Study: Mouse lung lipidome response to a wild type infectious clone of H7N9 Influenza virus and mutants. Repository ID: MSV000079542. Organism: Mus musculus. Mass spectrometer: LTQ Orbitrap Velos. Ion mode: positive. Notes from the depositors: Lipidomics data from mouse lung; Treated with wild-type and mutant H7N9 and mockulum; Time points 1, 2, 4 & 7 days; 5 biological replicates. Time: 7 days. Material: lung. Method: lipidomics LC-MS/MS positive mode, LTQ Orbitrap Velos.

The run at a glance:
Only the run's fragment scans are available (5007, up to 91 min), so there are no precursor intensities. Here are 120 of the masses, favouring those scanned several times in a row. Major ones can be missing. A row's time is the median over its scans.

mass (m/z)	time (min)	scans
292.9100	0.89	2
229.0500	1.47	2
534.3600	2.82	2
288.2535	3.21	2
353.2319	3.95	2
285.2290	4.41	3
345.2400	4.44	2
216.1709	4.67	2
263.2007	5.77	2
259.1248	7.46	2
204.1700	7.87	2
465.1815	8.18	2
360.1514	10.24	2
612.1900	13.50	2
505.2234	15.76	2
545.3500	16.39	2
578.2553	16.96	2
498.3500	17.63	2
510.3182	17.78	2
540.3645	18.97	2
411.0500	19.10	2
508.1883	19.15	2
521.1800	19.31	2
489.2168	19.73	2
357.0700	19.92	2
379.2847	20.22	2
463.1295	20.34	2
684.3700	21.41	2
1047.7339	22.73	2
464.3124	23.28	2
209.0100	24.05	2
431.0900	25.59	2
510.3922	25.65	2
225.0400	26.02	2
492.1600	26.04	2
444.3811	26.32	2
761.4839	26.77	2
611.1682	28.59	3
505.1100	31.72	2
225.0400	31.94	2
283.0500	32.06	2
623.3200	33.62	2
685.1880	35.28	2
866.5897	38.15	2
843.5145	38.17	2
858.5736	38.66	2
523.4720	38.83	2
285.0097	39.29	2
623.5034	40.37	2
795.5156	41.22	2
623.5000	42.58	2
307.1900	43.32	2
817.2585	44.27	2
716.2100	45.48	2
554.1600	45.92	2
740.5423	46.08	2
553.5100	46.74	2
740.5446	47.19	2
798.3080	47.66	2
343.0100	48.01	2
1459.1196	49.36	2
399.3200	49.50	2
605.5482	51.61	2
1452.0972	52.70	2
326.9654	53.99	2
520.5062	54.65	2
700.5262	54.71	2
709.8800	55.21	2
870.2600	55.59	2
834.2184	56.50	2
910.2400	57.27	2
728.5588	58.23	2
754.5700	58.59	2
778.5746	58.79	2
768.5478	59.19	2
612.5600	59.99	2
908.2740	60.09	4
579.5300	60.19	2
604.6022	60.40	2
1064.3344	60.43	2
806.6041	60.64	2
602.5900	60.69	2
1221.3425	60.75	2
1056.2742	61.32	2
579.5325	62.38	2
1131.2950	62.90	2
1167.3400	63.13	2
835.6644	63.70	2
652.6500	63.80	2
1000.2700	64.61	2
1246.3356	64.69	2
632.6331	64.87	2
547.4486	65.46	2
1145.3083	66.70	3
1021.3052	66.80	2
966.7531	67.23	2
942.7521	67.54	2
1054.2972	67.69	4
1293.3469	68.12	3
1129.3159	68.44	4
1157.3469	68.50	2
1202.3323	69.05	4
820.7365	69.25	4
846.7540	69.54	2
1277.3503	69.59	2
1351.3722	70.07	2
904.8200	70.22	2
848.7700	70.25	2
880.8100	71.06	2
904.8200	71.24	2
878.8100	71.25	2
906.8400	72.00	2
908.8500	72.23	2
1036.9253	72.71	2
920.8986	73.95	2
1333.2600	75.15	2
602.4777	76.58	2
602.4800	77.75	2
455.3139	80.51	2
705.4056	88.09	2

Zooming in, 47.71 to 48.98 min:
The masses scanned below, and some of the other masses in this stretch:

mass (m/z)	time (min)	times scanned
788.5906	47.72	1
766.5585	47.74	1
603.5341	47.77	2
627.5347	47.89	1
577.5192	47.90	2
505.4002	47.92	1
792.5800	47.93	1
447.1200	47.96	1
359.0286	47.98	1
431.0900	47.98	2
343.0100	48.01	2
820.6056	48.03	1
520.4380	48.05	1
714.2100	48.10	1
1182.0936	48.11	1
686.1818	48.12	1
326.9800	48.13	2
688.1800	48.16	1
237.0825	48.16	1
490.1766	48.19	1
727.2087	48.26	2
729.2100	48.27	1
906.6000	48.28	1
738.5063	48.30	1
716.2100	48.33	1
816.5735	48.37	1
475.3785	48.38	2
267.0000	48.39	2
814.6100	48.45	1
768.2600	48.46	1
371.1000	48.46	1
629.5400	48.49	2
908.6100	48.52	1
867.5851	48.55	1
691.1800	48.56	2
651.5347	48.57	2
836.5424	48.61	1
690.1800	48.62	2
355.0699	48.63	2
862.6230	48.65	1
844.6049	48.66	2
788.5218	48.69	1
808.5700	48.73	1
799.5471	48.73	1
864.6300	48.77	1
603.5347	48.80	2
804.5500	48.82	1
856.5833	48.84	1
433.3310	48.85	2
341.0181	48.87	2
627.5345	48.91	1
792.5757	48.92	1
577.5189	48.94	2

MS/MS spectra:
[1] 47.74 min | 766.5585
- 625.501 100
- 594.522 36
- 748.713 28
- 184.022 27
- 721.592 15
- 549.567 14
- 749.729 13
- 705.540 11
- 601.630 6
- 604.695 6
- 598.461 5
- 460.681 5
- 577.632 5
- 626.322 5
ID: Ion formula probably C40H81NO10P+.

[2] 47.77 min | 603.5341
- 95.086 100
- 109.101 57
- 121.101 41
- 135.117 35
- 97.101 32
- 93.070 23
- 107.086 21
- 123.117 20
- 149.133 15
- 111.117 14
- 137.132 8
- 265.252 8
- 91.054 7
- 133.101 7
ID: Ion C39H71O4+, likely [M+H-H2O]+ of C39H72O5; structure open. Likely class: Glycerolipids.
Peak formulas, by exact mass: 91.054 C7H7+; 93.070 C7H9+; 95.086 C7H11+; 97.101 C7H13+; 107.086 C8H11+; 109.101 C8H13+; 111.117 C8H15+; 121.101 C9H13+; 123.117 C9H15+; 133.101 C10H13+; 135.117 C10H15+; 137.132 C10H17+; 149.133 C11H17+; 265.252 C18H33O+

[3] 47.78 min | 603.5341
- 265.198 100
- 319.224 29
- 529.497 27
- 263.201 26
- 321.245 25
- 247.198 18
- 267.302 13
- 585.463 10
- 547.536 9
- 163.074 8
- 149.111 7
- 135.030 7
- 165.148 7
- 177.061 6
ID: Ion formula probably C39H71O4+.

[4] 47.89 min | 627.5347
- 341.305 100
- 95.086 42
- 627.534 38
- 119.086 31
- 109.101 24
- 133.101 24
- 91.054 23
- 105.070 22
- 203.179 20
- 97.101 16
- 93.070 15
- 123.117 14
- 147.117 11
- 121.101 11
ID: Ion formula probably C41H71O4+.
Peak formulas, by exact mass: 91.054 C7H7+; 93.070 C7H9+; 95.086 C7H11+; 97.101 C7H13+; 105.070 C8H9+; 109.101 C8H13+; 119.086 C9H11+; 121.101 C9H13+; 123.117 C9H15+; 133.101 C10H13+; 147.117 C11H15+; 203.179 C15H23+; 341.305 C21H41O3+; 627.534 C41H71O4+ (precursor)

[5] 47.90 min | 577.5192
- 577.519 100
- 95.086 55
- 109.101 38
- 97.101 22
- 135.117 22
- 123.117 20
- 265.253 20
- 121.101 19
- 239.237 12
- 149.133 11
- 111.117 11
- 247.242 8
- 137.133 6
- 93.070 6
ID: Ion formula C37H69O4+; adduct and structure open.
Peak formulas, by exact mass: 93.070 C7H9+; 95.086 C7H11+; 97.101 C7H13+; 109.101 C8H13+; 111.117 C8H15+; 121.101 C9H13+; 123.117 C9H15+; 135.117 C10H15+; 137.133 C10H17+; 149.133 C11H17+; 239.237 C16H31O+; 247.242 C18H31+; 265.253 C18H33O+; 577.519 C37H69O4+ (precursor)

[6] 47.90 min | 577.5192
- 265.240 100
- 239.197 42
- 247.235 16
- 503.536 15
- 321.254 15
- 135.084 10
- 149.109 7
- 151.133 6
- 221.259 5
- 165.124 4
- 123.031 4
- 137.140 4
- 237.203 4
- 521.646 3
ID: Ion formula C37H69O4+; adduct and structure open. A better scan would help confirm this.

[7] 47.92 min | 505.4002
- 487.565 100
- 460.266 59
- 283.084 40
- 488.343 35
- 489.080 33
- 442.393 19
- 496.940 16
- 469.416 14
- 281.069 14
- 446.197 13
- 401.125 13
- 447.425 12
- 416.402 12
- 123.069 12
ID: Ion formula probably C30H53N2O4+. A better scan would help confirm this. Some main peaks are unassigned, so the spectrum may be mixed.

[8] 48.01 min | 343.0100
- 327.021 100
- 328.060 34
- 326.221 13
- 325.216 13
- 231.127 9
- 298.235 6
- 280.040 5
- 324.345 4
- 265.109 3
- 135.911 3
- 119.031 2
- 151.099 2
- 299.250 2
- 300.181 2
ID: Likely inorganic or metal-containing ion. A better scan would help confirm this.

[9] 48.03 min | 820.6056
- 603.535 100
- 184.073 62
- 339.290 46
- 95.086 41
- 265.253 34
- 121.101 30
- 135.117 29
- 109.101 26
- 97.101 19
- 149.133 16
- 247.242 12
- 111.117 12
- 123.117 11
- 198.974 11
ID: Ion formula probably C44H87NO10P+.
Peak formulas, by exact mass: 95.086 C7H11+; 97.101 C7H13+; 109.101 C8H13+; 111.117 C8H15+; 121.101 C9H13+; 123.117 C9H15+; 135.117 C10H15+; 149.133 C11H17+; 184.073 C5H15NO4P+; 247.242 C18H31+; 265.253 C18H33O+; 339.290 C21H39O3+; 603.535 C39H71O4+

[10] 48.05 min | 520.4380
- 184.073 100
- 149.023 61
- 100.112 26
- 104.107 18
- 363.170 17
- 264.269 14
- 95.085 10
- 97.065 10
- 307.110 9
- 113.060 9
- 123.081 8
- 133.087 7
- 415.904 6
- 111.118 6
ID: Formula candidates: C29H62NO4S+, score 0.10. Fragments with one fitting formula: 133.087 C6H13O3+, 123.081 C8H11O+, 113.060 C6H9O2+, 111.118 C8H15+, 104.107 C5H14NO+, 100.112 C6H14N+, 97.065 C6H9O+, 95.085 C7H11+. Commonly read as 104.107 (choline), though other structures fit.

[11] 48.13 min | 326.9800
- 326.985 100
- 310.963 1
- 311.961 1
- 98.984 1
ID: Likely inorganic or metal-containing ion.

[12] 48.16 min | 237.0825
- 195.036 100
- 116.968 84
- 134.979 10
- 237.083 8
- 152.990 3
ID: Likely inorganic or metal-containing ion.

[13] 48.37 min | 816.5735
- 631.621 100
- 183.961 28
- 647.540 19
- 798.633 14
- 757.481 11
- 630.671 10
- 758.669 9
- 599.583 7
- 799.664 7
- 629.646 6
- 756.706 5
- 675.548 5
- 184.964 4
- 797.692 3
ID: Probably PS 38:2, C44H82NO10P, as [M+H]+. A better scan would help confirm this.
Peak formulas, by exact mass: 647.540 C37H76O6P+ (C7H7NO4 lost); 675.548 C42H76O4P+ (C2H7NO6 lost)

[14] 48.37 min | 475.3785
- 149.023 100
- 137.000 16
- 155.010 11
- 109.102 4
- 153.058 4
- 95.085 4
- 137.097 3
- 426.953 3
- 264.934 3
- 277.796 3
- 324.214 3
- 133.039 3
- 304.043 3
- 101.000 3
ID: Ion formula probably C30H51O4+.
Candidates for C30H50O4 [M+H]+, with the chance of each: 2-docosoxycarbonylbenzoic acid, CCCCCCCCCCCCCCCCCCCCCCOC(=O)c1ccccc1C(=O)O (0.14); Diundecyl phthalate, CCCCCCCCCCCOC(=O)c1ccccc1C(=O)OCCCCCCCCCCC (0.12); bis(9-methyldecyl) benzene-1,2-dicarboxylate, CC(C)CCCCCCCCOC(=O)c1ccccc1C(=O)OCCCCCCCCC(C)C (0.05); bis(2-ethylnonyl) benzene-1,2-dicarboxylate, CCCCCCCC(CC)COC(=O)c1ccccc1C(=O)OCC(CC)CCCCCCC (0.03); 2-(20-methylhenicosoxycarbonyl)benzoic acid, CC(C)CCCCCCCCCCCCCCCCCCCOC(=O)c1ccccc1C(=O)O (0.03); not listed (0.63)
Peak formulas, by exact mass: 109.102 C8H13+; 149.023 C8H5O3+

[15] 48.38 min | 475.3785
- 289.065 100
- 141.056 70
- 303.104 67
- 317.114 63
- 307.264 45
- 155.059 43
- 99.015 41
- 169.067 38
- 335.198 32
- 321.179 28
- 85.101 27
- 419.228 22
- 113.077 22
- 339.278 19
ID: Fragments with one fitting formula: 141.056 C7H9O3+, 85.101 C6H13+.

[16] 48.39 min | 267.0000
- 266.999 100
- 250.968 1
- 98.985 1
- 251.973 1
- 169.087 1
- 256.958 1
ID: Likely inorganic or metal-containing ion.

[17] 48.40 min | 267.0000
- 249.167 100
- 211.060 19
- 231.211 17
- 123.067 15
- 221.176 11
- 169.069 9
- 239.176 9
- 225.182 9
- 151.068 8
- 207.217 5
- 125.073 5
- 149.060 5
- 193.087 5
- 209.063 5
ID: Likely inorganic or metal-containing ion. A better scan would help confirm this.

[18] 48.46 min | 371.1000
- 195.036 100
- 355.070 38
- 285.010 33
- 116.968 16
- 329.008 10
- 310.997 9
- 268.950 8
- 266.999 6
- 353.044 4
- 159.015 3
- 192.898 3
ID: Likely siloxane background ion.

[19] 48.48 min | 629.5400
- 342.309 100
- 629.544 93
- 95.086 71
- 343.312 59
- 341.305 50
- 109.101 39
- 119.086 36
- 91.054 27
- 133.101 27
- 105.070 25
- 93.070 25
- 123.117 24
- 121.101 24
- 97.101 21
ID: Fragments with one fitting formula: 133.101 C10H13+, 123.117 C9H15+, 121.101 C9H13+, 119.086 C9H11+, 109.101 C8H13+, 105.070 C8H9+, 97.101 C7H13+, 95.086 C7H11+, 93.070 C7H9+, 91.054 C7H7+. Commonly read as 91.054 (benzyl or tropylium), though other structures fit.

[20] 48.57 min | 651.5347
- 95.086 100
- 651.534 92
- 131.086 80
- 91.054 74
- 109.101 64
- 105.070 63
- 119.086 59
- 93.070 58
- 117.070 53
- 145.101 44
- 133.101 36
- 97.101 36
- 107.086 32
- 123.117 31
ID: Ion formula C43H71O4+; adduct and structure open. Likely class: Glycerolipids.
Peak formulas, by exact mass: 91.054 C7H7+; 93.070 C7H9+; 95.086 C7H11+; 97.101 C7H13+; 105.070 C8H9+; 107.086 C8H11+; 109.101 C8H13+; 117.070 C9H9+; 119.086 C9H11+; 123.117 C9H15+; 131.086 C10H11+; 133.101 C10H13+; 145.101 C11H13+; 651.534 C43H71O4+ (precursor)

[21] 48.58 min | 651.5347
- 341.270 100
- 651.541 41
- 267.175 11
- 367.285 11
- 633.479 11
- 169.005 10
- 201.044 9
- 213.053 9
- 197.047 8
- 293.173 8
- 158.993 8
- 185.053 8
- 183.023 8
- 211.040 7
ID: Ion C43H71O4+, likely [M+H-H2O]+ of C43H72O5; structure open. Likely class: Glycerolipids. A better scan would help confirm this.
Peak formulas, by exact mass: 211.040 C13H7O3+; 267.175 C19H23O+; 341.270 C20H37O4+; 367.285 C22H39O4+; 651.541 C43H71O4+ (precursor)

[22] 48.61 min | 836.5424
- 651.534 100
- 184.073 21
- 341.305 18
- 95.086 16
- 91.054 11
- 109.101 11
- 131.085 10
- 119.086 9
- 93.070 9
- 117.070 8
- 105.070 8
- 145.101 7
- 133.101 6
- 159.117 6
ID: [M+H]+ of PS 40:6, C46H78NO10P (rule-based lipid annotation).
Peak formulas, by exact mass: 91.054 C7H7+; 93.070 C7H9+; 95.086 C7H11+; 105.070 C8H9+; 109.101 C8H13+; 117.070 C9H9+; 119.086 C9H11+; 131.085 C10H11+; 133.101 C10H13+; 145.101 C11H13+; 159.117 C12H15+; 341.305 C21H41O3+

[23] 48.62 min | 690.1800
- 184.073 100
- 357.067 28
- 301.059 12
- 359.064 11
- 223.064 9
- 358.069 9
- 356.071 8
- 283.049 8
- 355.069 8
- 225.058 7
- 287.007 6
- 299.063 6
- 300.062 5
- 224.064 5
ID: Formula candidates: C35H32NO14+, score 0.11.

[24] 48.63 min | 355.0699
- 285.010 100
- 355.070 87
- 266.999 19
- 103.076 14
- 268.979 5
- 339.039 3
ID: Likely siloxane background ion.

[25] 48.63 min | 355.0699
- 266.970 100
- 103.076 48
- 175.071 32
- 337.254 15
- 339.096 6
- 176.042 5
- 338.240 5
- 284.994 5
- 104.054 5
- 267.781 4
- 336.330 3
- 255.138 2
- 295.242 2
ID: Likely siloxane background ion. A better scan would help confirm this.

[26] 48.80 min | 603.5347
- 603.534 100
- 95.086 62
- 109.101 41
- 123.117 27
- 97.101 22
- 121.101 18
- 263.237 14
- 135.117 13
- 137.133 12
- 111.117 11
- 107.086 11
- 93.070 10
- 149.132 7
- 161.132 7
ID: Ion C39H71O4+, likely [M+H-H2O]+ of C39H72O5; structure open.
Peak formulas, by exact mass: 93.070 C7H9+; 95.086 C7H11+; 97.101 C7H13+; 107.086 C8H11+; 109.101 C8H13+; 111.117 C8H15+; 121.101 C9H13+; 123.117 C9H15+; 135.117 C10H15+; 137.133 C10H17+; 149.132 C11H17+; 161.132 C12H17+; 263.237 C18H31O+; 603.534 C39H71O4+ (precursor)

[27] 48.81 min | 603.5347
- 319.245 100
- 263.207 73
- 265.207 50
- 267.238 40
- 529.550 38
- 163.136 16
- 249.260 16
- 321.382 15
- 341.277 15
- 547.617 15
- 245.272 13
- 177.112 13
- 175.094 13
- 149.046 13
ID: Ion formula C39H71O4+; adduct and structure open. A better scan would help confirm this.

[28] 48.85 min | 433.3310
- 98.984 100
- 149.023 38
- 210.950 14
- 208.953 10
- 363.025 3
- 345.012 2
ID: Ion formula probably C27H45O4+. Some main peaks are unassigned, so the spectrum may be mixed.

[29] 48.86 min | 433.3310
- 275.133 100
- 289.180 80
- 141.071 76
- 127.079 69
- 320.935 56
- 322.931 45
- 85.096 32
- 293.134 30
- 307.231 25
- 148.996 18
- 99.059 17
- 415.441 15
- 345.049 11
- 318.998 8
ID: Ion formula probably C27H45O4+. Some main peaks are unassigned, so the spectrum may be mixed.

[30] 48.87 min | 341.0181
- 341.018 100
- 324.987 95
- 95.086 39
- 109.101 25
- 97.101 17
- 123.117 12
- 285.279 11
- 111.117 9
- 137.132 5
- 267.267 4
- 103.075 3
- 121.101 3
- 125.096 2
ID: Formula candidates: C10H15O9P2+, score 0.50. Top candidate: [M+H]+ of C10H14O9P2. Assuming C10H15O9P2+: fragment formulas: 324.987 C9H11O9P2+, 123.117 C9H15+, 111.117 C8H15+, 109.101 C8H13+, 97.101 C7H13+, 95.086 C7H11+.

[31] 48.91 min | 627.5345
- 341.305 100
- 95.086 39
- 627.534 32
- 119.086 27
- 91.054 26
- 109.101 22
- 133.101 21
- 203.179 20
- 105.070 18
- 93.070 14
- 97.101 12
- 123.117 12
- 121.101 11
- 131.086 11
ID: Ion formula probably C41H71O4+.
Peak formulas, by exact mass: 91.054 C7H7+; 93.070 C7H9+; 95.086 C7H11+; 97.101 C7H13+; 105.070 C8H9+; 109.101 C8H13+; 119.086 C9H11+; 121.101 C9H13+; 123.117 C9H15+; 131.086 C10H11+; 133.101 C10H13+; 203.179 C15H23+; 341.305 C21H41O3+; 627.534 C41H71O4+ (precursor)

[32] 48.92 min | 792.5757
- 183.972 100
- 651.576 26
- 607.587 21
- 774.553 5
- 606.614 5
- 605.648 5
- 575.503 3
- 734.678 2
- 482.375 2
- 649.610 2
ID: Ion formula probably C42H83NO10P+. A better scan would help confirm this.

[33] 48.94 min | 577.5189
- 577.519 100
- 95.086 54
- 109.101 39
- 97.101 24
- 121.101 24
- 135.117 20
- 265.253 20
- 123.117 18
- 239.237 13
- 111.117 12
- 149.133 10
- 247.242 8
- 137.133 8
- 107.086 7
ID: Ion formula C37H69O4+; adduct and structure open. Likely class: Glycerolipids.
Peak formulas, by exact mass: 95.086 C7H11+; 97.101 C7H13+; 107.086 C8H11+; 109.101 C8H13+; 111.117 C8H15+; 121.101 C9H13+; 123.117 C9H15+; 135.117 C10H15+; 137.133 C10H17+; 149.133 C11H17+; 239.237 C16H31O+; 247.242 C18H31+; 265.253 C18H33O+; 577.519 C37H69O4+ (precursor)

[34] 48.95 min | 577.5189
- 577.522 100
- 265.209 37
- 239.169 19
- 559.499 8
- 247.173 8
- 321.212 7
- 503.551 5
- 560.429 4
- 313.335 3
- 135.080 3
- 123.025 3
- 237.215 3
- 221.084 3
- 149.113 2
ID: Ion formula C37H69O4+; adduct and structure open. A better scan would help confirm this.

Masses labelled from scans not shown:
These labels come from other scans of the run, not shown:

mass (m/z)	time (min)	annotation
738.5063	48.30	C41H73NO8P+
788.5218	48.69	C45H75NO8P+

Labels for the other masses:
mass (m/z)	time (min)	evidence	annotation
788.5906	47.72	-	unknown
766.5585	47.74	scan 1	tentatively C40H81NO10P+
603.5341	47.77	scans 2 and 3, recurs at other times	probably C39H72O5 [M+H-H2O]+ (perhaps background, or a peak's tail)
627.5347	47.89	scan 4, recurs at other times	tentatively C41H71O4+ (perhaps background, or a peak's tail)
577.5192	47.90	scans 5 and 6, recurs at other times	C37H69O4+ (perhaps background, or a peak's tail)
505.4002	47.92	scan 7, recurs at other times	tentatively C30H53N2O4+ (the spectrum may be mixed) (perhaps background, or a peak's tail)
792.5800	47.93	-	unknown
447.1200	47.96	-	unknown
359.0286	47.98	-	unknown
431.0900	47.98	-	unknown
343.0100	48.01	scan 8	probably an inorganic or metal-containing ion
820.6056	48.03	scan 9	tentatively C44H87NO10P+
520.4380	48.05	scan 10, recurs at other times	unknown (perhaps background, or a peak's tail)
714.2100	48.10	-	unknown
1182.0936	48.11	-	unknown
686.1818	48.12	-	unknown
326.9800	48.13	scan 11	probably an inorganic or metal-containing ion
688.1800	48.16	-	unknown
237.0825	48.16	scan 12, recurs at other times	probably an inorganic or metal-containing ion (perhaps background, or a peak's tail)
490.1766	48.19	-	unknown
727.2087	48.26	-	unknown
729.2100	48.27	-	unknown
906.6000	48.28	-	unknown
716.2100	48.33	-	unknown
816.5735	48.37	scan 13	likely PS 38:2, C44H82NO10P [M+H]+
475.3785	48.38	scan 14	tentatively C30H51O4+
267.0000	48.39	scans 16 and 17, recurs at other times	probably an inorganic or metal-containing ion (perhaps background, or a peak's tail)
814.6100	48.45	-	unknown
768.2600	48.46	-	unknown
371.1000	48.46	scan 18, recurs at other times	probably a siloxane background ion (perhaps background, or a peak's tail)
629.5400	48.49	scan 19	unknown
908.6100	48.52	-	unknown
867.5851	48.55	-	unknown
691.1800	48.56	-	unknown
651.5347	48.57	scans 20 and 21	probably C43H72O5 [M+H-H2O]+
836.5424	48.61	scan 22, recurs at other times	PS 40:6, C46H78NO10P [M+H]+ (perhaps background, or a peak's tail)
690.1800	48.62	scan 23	unknown
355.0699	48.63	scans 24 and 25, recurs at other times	probably a siloxane background ion (perhaps background, or a peak's tail)
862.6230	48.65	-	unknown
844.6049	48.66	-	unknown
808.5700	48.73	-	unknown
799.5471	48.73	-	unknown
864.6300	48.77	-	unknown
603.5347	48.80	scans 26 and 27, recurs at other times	probably C39H72O5 [M+H-H2O]+ (perhaps background, or a peak's tail)
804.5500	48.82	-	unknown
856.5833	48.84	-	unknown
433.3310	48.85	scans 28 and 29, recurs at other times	tentatively C27H45O4+ (the spectrum may be mixed) (perhaps background, or a peak's tail)
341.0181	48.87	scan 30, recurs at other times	unknown (perhaps background, or a peak's tail)
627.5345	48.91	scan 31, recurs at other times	tentatively C41H71O4+ (perhaps background, or a peak's tail)
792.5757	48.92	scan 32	tentatively C42H83NO10P+
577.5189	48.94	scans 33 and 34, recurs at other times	C37H69O4+ (perhaps background, or a peak's tail)